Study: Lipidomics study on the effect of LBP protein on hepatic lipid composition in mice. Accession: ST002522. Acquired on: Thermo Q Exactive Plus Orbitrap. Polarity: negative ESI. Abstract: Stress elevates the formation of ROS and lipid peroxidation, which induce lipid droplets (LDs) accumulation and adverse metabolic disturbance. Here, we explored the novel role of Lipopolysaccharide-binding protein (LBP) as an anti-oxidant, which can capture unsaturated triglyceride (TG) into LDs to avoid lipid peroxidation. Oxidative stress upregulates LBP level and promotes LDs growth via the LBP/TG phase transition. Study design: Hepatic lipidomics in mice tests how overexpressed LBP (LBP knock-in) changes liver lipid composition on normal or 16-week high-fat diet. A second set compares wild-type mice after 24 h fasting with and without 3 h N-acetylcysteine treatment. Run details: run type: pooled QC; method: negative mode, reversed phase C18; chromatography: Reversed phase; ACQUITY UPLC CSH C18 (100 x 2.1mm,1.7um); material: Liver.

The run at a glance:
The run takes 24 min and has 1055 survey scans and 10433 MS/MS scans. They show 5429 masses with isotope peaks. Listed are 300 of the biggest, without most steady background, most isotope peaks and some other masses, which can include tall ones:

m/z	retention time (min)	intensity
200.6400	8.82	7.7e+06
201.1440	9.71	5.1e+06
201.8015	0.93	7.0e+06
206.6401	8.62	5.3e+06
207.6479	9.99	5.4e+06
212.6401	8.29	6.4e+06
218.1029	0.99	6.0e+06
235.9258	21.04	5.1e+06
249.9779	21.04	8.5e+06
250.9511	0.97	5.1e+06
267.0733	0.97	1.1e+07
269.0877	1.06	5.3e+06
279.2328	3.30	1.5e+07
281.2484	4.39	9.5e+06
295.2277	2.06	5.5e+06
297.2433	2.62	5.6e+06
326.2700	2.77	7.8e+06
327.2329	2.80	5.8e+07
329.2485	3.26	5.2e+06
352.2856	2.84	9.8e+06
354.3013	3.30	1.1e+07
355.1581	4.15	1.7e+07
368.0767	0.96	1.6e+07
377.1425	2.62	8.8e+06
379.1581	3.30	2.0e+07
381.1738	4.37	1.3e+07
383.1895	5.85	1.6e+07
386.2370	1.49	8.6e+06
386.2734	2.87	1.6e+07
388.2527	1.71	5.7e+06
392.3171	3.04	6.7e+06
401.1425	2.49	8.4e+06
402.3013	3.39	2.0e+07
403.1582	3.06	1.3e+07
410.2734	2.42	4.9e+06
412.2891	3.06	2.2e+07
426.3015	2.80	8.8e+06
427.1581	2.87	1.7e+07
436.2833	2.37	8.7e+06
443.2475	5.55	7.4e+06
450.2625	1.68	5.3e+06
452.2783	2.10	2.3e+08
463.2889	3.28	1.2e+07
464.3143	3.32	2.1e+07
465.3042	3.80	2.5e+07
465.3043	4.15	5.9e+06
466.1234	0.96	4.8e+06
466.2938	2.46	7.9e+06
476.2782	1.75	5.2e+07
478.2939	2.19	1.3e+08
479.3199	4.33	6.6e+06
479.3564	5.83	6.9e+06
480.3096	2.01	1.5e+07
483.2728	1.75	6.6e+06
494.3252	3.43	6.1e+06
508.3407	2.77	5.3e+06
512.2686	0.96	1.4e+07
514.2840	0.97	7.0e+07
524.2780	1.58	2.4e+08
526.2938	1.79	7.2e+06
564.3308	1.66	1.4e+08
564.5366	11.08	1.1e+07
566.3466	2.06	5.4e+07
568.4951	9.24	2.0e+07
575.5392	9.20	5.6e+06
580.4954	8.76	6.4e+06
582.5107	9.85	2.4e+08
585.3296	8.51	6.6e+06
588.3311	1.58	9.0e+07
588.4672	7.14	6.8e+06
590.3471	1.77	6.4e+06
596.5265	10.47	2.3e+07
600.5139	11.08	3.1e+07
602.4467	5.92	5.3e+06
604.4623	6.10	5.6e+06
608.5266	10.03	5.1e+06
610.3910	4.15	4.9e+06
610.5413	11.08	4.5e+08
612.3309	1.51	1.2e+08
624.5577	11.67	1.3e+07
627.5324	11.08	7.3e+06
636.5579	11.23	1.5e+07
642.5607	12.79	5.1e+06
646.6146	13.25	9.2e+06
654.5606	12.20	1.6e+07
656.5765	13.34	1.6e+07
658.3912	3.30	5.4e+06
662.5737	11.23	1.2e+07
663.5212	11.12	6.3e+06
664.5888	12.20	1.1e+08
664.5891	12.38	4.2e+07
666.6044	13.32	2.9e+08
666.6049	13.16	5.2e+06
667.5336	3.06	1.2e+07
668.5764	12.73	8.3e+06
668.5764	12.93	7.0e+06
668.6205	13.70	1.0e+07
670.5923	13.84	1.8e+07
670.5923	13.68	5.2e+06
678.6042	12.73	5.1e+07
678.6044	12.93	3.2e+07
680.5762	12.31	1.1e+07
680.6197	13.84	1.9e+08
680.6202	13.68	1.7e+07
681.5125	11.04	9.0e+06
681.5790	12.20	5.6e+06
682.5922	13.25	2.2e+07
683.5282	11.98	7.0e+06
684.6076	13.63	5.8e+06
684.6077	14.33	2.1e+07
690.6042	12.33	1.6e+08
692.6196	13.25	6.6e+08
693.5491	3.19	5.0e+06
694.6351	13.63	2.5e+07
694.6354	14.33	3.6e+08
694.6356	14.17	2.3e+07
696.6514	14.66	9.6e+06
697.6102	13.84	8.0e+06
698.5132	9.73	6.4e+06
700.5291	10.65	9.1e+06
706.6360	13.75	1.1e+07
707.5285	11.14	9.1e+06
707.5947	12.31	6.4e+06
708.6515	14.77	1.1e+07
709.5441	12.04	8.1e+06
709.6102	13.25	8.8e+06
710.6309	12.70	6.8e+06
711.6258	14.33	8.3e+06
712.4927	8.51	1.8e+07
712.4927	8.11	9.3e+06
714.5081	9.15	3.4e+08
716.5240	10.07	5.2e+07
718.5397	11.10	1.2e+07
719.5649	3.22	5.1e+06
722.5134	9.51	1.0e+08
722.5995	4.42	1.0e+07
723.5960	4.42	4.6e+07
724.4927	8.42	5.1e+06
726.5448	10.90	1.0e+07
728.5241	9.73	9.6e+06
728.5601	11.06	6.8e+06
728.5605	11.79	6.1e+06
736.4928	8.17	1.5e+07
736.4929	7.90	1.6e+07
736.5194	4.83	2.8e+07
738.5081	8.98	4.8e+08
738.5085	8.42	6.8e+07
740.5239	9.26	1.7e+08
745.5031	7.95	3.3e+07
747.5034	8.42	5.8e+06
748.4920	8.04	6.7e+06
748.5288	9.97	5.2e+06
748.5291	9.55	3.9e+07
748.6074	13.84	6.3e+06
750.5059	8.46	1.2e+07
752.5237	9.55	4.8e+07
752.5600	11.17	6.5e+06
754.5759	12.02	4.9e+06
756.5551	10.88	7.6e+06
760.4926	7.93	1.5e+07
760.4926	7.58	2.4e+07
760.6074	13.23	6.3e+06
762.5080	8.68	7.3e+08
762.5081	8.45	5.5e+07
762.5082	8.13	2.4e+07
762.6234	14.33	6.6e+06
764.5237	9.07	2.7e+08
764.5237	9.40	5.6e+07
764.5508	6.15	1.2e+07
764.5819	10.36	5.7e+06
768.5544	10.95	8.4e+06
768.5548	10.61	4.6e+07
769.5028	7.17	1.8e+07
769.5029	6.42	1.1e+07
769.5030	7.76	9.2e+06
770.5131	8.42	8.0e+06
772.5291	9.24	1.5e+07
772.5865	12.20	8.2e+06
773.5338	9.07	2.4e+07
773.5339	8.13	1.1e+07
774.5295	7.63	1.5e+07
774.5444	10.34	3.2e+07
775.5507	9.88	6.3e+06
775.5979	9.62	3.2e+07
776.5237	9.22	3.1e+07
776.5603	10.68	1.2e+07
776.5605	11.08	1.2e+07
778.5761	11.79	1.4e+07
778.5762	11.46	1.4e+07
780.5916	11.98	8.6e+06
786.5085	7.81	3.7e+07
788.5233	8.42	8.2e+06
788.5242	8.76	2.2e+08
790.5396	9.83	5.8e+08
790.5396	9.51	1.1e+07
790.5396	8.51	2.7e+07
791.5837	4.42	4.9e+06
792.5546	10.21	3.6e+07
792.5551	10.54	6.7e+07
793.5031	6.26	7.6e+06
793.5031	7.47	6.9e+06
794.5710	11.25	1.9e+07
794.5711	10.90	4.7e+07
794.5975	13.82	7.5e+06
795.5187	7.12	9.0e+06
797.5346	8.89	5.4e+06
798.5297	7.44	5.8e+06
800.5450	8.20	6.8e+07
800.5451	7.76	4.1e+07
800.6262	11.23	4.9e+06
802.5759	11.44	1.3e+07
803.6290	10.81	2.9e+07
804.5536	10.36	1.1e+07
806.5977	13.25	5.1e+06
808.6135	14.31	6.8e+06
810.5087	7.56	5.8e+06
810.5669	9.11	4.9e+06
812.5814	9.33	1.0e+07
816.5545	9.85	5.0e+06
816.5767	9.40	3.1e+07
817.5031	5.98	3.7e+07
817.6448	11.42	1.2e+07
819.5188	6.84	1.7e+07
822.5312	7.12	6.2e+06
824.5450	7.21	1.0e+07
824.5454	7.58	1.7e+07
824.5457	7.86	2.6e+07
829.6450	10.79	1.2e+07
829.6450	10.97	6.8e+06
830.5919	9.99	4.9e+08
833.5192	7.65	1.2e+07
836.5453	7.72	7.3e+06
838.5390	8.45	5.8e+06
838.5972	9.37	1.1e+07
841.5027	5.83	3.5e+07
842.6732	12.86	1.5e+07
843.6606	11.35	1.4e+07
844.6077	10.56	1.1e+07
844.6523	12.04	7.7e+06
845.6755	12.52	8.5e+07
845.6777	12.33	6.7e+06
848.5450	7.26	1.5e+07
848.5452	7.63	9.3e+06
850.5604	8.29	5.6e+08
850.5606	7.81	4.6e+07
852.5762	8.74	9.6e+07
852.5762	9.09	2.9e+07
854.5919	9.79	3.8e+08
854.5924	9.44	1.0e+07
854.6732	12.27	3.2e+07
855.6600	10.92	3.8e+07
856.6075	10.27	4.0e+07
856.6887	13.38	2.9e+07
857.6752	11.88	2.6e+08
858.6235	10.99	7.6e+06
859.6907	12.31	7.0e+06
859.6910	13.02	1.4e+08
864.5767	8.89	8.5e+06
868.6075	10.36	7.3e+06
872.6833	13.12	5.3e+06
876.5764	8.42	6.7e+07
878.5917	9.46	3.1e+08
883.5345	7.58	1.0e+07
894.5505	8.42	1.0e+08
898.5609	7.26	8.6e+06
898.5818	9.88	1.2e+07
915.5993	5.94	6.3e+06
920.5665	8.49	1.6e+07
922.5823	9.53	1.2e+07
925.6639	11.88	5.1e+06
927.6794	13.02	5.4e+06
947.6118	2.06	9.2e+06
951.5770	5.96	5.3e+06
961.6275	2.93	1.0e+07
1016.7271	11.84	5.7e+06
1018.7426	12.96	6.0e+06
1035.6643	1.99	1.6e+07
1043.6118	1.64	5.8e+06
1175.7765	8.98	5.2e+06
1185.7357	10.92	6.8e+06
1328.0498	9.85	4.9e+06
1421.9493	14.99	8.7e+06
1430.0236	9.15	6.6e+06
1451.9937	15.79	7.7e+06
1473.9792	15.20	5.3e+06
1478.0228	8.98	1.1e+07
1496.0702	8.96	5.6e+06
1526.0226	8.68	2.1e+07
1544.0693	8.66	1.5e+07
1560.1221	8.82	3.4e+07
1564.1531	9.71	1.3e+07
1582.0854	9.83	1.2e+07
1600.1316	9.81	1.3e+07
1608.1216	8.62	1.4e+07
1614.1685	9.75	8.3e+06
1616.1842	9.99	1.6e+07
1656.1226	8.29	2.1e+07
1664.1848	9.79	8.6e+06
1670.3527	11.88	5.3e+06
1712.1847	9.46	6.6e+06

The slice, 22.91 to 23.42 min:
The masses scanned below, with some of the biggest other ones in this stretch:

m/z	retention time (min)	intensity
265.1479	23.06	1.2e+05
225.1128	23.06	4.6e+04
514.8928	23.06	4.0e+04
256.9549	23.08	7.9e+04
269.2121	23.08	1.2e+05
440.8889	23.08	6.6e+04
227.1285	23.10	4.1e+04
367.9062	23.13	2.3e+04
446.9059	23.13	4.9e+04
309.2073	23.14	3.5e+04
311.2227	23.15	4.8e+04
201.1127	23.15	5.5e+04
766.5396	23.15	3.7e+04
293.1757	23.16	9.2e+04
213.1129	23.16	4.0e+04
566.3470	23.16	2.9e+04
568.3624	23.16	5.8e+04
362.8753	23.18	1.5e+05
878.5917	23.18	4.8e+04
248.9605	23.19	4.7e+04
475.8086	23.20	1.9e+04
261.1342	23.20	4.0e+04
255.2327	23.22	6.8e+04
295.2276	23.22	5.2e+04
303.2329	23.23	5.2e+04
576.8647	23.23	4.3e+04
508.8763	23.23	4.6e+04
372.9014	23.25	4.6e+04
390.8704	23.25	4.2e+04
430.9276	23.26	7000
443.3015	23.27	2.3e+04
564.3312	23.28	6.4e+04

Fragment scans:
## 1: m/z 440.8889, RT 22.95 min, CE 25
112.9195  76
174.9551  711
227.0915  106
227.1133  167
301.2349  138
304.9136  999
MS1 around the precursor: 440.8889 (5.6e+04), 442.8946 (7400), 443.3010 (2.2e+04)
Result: Reads as inorganic or metal-containing ion. A better scan would help confirm this.

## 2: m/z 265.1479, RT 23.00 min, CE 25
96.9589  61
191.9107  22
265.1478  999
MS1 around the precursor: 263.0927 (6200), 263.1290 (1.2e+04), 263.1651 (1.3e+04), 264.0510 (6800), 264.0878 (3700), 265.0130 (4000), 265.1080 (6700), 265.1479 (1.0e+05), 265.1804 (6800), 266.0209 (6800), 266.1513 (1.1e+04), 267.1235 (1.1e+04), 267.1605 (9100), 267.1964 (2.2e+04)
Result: Best ion formula, uncertain: C12H25O4S-. A better scan would help confirm this.

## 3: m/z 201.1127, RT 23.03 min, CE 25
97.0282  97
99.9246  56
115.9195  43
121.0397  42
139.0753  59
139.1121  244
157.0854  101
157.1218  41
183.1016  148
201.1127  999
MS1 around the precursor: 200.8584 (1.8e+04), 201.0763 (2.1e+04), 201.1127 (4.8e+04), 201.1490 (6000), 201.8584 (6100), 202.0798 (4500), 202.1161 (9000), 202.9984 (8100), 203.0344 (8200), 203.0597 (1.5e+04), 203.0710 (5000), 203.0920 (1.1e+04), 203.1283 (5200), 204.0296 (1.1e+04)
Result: Neutral losses: H2O to 183.1016, CO2 to 157.1218. Best ion formula, uncertain: C10H17O4-. A better scan would help confirm this.

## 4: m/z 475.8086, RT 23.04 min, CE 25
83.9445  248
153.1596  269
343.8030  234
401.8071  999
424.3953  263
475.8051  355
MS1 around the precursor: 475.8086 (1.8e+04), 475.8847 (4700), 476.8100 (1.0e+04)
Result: Reads as inorganic or metal-containing ion.

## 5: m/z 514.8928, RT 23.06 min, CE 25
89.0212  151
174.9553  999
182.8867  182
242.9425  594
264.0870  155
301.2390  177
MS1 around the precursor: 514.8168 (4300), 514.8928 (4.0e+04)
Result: Reads as inorganic or metal-containing ion.

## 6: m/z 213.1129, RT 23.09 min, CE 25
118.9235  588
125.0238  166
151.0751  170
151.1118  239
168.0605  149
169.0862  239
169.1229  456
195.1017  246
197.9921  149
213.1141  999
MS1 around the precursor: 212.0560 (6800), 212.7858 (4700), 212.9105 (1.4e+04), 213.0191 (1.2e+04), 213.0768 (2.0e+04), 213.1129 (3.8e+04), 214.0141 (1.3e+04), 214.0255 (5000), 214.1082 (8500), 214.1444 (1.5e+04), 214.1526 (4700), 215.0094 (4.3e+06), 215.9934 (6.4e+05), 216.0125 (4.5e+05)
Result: Neutral losses: H2O to 195.1017, CO2 to 169.1229. Assigned ions: 195.1017 C11H15O3-, 169.1229 C10H17O2-, 151.1118 C10H15O-. Best ion formula, uncertain: C11H17O4-. The spectrum may be mixed.

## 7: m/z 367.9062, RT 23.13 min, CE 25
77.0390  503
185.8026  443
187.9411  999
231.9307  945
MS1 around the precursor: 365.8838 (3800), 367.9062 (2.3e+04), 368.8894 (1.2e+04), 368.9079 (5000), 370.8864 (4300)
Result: Reads as inorganic or metal-containing ion.

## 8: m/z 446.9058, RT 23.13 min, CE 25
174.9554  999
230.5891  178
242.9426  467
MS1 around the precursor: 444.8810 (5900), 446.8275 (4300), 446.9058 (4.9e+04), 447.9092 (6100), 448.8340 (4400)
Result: Reads as inorganic or metal-containing ion. A better scan would help confirm this.

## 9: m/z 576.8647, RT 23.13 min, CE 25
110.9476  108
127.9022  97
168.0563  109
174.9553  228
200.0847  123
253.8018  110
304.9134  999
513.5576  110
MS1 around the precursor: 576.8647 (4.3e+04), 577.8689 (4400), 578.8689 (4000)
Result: Reads as inorganic or metal-containing ion.

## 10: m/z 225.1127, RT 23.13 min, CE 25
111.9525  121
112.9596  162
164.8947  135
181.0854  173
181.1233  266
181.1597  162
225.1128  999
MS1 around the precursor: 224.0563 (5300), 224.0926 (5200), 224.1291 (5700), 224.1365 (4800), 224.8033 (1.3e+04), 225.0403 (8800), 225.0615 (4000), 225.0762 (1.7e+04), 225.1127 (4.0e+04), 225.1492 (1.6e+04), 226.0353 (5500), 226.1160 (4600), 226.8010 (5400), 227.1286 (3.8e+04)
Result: Neutral losses: CO2 to 181.1233. Best ion formula, uncertain: C12H17O4-. The spectrum may be mixed.

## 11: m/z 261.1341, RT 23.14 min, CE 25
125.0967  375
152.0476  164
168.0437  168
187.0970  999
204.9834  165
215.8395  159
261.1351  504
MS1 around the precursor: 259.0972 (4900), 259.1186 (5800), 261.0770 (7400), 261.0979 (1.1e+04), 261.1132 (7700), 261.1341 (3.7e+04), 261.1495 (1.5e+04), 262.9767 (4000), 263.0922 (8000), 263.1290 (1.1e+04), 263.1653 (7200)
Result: Assigned product ions: 187.0970 C9H15O4-, 125.0967 C8H13O-. Best ion formula, uncertain: C12H21O6-. The spectrum may be mixed.

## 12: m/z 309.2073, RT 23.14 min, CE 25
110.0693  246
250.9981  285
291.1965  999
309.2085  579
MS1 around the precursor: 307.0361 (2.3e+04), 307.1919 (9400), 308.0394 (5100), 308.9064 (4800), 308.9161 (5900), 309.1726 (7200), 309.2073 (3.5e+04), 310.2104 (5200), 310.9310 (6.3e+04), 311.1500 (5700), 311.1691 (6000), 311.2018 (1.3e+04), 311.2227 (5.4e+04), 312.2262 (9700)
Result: Ion formula C18H29O4-; adduct and structure open.

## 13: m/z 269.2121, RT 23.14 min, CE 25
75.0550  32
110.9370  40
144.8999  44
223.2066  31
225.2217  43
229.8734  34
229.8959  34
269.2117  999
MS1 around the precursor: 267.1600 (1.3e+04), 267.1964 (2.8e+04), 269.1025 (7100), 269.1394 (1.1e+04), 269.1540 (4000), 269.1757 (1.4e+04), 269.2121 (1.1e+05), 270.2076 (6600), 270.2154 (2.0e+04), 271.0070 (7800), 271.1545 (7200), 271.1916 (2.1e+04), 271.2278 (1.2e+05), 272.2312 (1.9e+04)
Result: Neutral losses: CO2 to 225.2217, CH2O2 to 223.2066. Ion formula C16H29O3-; adduct and structure open. A better scan would help confirm this.

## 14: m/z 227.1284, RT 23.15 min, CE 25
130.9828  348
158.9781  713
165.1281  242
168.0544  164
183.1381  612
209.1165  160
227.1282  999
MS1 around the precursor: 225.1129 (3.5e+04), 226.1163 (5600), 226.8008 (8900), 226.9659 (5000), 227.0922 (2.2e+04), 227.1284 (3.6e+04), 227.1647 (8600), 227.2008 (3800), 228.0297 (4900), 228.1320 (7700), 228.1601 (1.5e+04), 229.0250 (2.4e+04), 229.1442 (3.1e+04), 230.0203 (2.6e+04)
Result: Neutral losses: CO2 to 183.1381. Ion formula C12H19O4-; adduct and structure open. The spectrum may be mixed.

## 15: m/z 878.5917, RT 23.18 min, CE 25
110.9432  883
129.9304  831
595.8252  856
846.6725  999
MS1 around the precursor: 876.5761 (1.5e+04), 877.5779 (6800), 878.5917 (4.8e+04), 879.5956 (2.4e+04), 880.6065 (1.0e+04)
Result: Ion formula C49H85NO10P-; adduct and structure open. A better scan would help confirm this. Much of the strong signal is not assigned to this ion.

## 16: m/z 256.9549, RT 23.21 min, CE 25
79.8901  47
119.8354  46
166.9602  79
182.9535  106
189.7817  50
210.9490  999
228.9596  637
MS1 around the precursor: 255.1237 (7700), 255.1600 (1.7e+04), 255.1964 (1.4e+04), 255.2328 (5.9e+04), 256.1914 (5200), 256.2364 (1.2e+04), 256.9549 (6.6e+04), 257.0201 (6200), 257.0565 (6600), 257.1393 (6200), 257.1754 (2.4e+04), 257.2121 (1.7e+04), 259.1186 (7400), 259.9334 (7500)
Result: Reads as inorganic or metal-containing ion.

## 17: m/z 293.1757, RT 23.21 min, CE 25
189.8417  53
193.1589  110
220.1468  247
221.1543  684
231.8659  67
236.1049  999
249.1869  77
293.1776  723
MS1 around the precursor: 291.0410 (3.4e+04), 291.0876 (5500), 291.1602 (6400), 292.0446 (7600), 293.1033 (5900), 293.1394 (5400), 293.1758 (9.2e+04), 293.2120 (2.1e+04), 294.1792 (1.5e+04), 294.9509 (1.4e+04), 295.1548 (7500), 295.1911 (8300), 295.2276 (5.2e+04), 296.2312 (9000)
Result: Formula candidates: C17H25O4- 0.83. Under C17H25O4-: fragments: 221.1543 C14H21O2-, 193.1589 C13H21O-.

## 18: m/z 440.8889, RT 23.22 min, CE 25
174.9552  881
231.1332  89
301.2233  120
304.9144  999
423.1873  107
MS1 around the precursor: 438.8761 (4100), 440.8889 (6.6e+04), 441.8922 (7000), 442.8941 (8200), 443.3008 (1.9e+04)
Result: Reads as inorganic or metal-containing ion. A better scan would help confirm this.

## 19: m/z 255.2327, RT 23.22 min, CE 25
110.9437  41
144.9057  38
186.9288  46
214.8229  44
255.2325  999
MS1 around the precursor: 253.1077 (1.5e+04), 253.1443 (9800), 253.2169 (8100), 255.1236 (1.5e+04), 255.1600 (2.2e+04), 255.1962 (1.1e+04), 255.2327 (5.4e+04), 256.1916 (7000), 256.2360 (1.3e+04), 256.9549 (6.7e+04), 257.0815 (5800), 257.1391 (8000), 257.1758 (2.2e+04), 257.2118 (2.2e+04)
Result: Best ion formula, uncertain: C16H31O2-. A better scan would help confirm this.

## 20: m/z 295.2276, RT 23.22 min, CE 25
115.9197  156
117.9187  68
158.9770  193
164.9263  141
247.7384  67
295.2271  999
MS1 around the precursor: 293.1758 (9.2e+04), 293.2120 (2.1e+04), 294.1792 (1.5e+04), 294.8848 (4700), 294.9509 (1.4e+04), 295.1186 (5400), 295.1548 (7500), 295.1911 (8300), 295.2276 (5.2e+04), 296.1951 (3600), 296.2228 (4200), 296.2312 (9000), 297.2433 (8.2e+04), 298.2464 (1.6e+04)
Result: Reads as inorganic or metal-containing ion. A better scan would help confirm this.

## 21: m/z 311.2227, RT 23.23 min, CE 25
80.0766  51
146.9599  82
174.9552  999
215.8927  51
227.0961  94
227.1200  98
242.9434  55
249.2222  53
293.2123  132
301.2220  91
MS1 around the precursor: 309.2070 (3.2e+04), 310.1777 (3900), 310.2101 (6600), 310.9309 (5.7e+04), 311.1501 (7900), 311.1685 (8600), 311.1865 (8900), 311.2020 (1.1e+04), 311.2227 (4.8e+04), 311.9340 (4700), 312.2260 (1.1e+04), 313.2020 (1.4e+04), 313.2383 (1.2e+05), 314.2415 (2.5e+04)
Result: Best ion formula, uncertain: C18H31O4-. Much of the strong signal is not assigned to this ion. The spectrum may be mixed.

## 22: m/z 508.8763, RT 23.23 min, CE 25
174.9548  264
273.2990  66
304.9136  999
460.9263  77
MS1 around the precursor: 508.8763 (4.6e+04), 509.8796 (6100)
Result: Reads as inorganic or metal-containing ion.

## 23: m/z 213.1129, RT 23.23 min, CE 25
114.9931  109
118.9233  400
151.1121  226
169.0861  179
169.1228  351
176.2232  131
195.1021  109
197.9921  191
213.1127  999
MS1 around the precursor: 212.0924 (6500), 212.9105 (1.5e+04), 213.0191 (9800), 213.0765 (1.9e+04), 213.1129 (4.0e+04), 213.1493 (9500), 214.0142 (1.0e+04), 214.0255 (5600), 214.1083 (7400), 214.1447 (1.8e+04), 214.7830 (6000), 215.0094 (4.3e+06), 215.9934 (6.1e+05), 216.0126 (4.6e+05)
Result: Neutral losses: CO2 to 169.1228. Best ion formula, uncertain: C11H17O4-. The spectrum may be mixed.

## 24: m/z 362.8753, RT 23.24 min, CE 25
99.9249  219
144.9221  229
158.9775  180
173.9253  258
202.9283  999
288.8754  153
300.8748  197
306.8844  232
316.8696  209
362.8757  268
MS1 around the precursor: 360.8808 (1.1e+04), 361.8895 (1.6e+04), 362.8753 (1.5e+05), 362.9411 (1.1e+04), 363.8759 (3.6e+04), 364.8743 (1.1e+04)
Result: Reads as inorganic or metal-containing ion.

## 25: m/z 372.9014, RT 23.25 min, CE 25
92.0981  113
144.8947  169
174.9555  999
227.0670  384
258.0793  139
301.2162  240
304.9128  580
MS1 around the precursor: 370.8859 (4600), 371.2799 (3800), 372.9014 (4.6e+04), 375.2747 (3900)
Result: Reads as inorganic or metal-containing ion. A better scan would help confirm this.

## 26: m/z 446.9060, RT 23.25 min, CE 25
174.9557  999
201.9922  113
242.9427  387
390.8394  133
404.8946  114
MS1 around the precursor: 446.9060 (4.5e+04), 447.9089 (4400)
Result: Reads as inorganic or metal-containing ion.

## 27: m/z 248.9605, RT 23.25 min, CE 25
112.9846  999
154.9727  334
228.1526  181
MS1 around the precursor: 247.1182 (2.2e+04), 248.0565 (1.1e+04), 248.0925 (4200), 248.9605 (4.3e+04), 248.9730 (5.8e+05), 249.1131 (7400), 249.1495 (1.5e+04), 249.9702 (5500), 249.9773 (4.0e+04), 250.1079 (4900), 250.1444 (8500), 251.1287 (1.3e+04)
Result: Reads as inorganic or metal-containing ion. A better scan would help confirm this. The spectrum may be mixed.

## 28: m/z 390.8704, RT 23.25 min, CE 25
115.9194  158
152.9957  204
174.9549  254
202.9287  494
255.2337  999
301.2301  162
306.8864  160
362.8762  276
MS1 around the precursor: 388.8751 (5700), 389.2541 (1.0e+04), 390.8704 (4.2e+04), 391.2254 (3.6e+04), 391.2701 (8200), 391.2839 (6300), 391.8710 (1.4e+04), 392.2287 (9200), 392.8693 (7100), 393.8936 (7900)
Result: Reads as inorganic or metal-containing ion. The spectrum may be mixed.

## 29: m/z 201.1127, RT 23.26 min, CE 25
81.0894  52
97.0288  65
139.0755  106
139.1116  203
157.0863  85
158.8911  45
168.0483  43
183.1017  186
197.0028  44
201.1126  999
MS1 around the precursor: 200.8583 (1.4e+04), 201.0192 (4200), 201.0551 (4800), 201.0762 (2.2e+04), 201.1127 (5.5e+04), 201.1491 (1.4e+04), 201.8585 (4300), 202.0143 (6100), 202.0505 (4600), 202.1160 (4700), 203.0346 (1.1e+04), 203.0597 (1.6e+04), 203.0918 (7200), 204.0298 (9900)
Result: Neutral losses: H2O to 183.1017. Ion formula C10H17O4-; adduct and structure open. Class: Fatty Acyls. The spectrum may be mixed.

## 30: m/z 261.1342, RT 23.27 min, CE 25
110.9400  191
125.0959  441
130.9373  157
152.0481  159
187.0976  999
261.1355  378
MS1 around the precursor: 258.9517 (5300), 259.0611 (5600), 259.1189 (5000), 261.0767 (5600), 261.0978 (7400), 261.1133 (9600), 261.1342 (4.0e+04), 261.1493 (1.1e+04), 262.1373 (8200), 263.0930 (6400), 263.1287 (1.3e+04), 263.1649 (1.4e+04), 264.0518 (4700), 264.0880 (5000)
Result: Best ion formula, uncertain: C12H21O6-.

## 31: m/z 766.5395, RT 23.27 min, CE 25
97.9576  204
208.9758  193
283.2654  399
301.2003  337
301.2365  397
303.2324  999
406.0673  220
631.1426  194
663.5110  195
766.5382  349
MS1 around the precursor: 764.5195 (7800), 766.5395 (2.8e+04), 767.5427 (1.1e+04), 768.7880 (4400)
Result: Ion formula C43H77NO8P-; adduct and structure open. A better scan would help confirm this.

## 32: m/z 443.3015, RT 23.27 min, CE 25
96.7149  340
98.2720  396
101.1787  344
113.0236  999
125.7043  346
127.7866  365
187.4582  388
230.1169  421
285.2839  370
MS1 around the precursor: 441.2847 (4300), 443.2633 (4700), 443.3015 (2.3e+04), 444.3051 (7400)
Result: Best ion formula, uncertain: C24H43O7-. A better scan would help confirm this. Much of the strong signal is not assigned to this ion.

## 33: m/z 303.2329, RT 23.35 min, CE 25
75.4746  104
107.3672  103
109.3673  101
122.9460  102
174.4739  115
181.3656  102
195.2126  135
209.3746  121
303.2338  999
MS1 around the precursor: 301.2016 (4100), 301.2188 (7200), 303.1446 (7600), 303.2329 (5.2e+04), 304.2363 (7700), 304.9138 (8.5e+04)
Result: Ion formula C20H31O2-; adduct and structure open. A better scan would help confirm this.

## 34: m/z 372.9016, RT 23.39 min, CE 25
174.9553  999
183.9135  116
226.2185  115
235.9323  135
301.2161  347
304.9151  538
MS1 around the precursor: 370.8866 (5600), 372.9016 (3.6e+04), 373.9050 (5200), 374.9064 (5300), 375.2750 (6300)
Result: Reads as inorganic or metal-containing ion. A better scan would help confirm this.

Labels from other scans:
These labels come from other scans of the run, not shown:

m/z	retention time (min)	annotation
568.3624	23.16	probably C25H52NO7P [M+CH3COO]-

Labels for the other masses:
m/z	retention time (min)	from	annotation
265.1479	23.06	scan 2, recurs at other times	tentatively C12H25O4S- (perhaps background, or a peak's tail)
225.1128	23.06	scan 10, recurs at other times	tentatively C12H17O4- (the spectrum may be mixed) (perhaps background, or a peak's tail)
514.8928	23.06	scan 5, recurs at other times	probably an inorganic or metal-containing ion (perhaps background, or a peak's tail)
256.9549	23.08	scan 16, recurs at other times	probably an inorganic or metal-containing ion (perhaps background, or a peak's tail)
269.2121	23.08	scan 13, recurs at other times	probably C16H29O3- (perhaps background, or a peak's tail)
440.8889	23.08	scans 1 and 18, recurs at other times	probably an inorganic or metal-containing ion (perhaps background, or a peak's tail)
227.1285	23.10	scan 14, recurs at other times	probably C12H19O4- (the spectrum may be mixed) (perhaps background, or a peak's tail)
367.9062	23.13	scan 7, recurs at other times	probably an inorganic or metal-containing ion (perhaps background, or a peak's tail)
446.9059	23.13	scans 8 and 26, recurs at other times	probably an inorganic or metal-containing ion (perhaps background, or a peak's tail)
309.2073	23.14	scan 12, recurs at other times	C18H29O4- (perhaps background, or a peak's tail)
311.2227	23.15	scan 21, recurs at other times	tentatively C18H31O4- (the spectrum may be mixed) (perhaps background, or a peak's tail)
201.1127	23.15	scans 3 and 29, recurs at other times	tentatively C10H17O4- (perhaps background, or a peak's tail)
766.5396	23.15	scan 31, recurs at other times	probably C43H77NO8P- (perhaps background, or a peak's tail)
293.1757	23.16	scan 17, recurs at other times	unassigned (perhaps background, or a peak's tail)
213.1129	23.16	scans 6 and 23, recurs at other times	tentatively C11H17O4- (the spectrum may be mixed) (perhaps background, or a peak's tail)
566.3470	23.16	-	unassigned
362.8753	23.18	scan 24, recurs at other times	probably an inorganic or metal-containing ion (perhaps background, or a peak's tail)
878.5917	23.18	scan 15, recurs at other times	probably C49H85NO10P- (the spectrum may be mixed) (perhaps background, or a peak's tail)
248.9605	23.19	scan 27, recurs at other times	probably an inorganic or metal-containing ion (perhaps background, or a peak's tail)
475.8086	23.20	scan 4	probably an inorganic or metal-containing ion
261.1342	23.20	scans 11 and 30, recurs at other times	tentatively C12H21O6- (the spectrum may be mixed) (perhaps background, or a peak's tail)
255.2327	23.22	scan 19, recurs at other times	tentatively C16H31O2- (perhaps background, or a peak's tail)
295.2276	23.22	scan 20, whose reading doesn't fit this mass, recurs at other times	unassigned (perhaps background, or a peak's tail)
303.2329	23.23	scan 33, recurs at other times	probably C20H31O2- (perhaps background, or a peak's tail)
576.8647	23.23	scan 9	probably an inorganic or metal-containing ion
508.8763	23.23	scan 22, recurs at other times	probably an inorganic or metal-containing ion (perhaps background, or a peak's tail)
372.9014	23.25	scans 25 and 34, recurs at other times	probably an inorganic or metal-containing ion (perhaps background, or a peak's tail)
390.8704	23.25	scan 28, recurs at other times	probably an inorganic or metal-containing ion (perhaps background, or a peak's tail)
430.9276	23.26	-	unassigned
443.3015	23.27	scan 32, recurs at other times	tentatively C24H43O7- (the spectrum may be mixed) (perhaps background, or a peak's tail)
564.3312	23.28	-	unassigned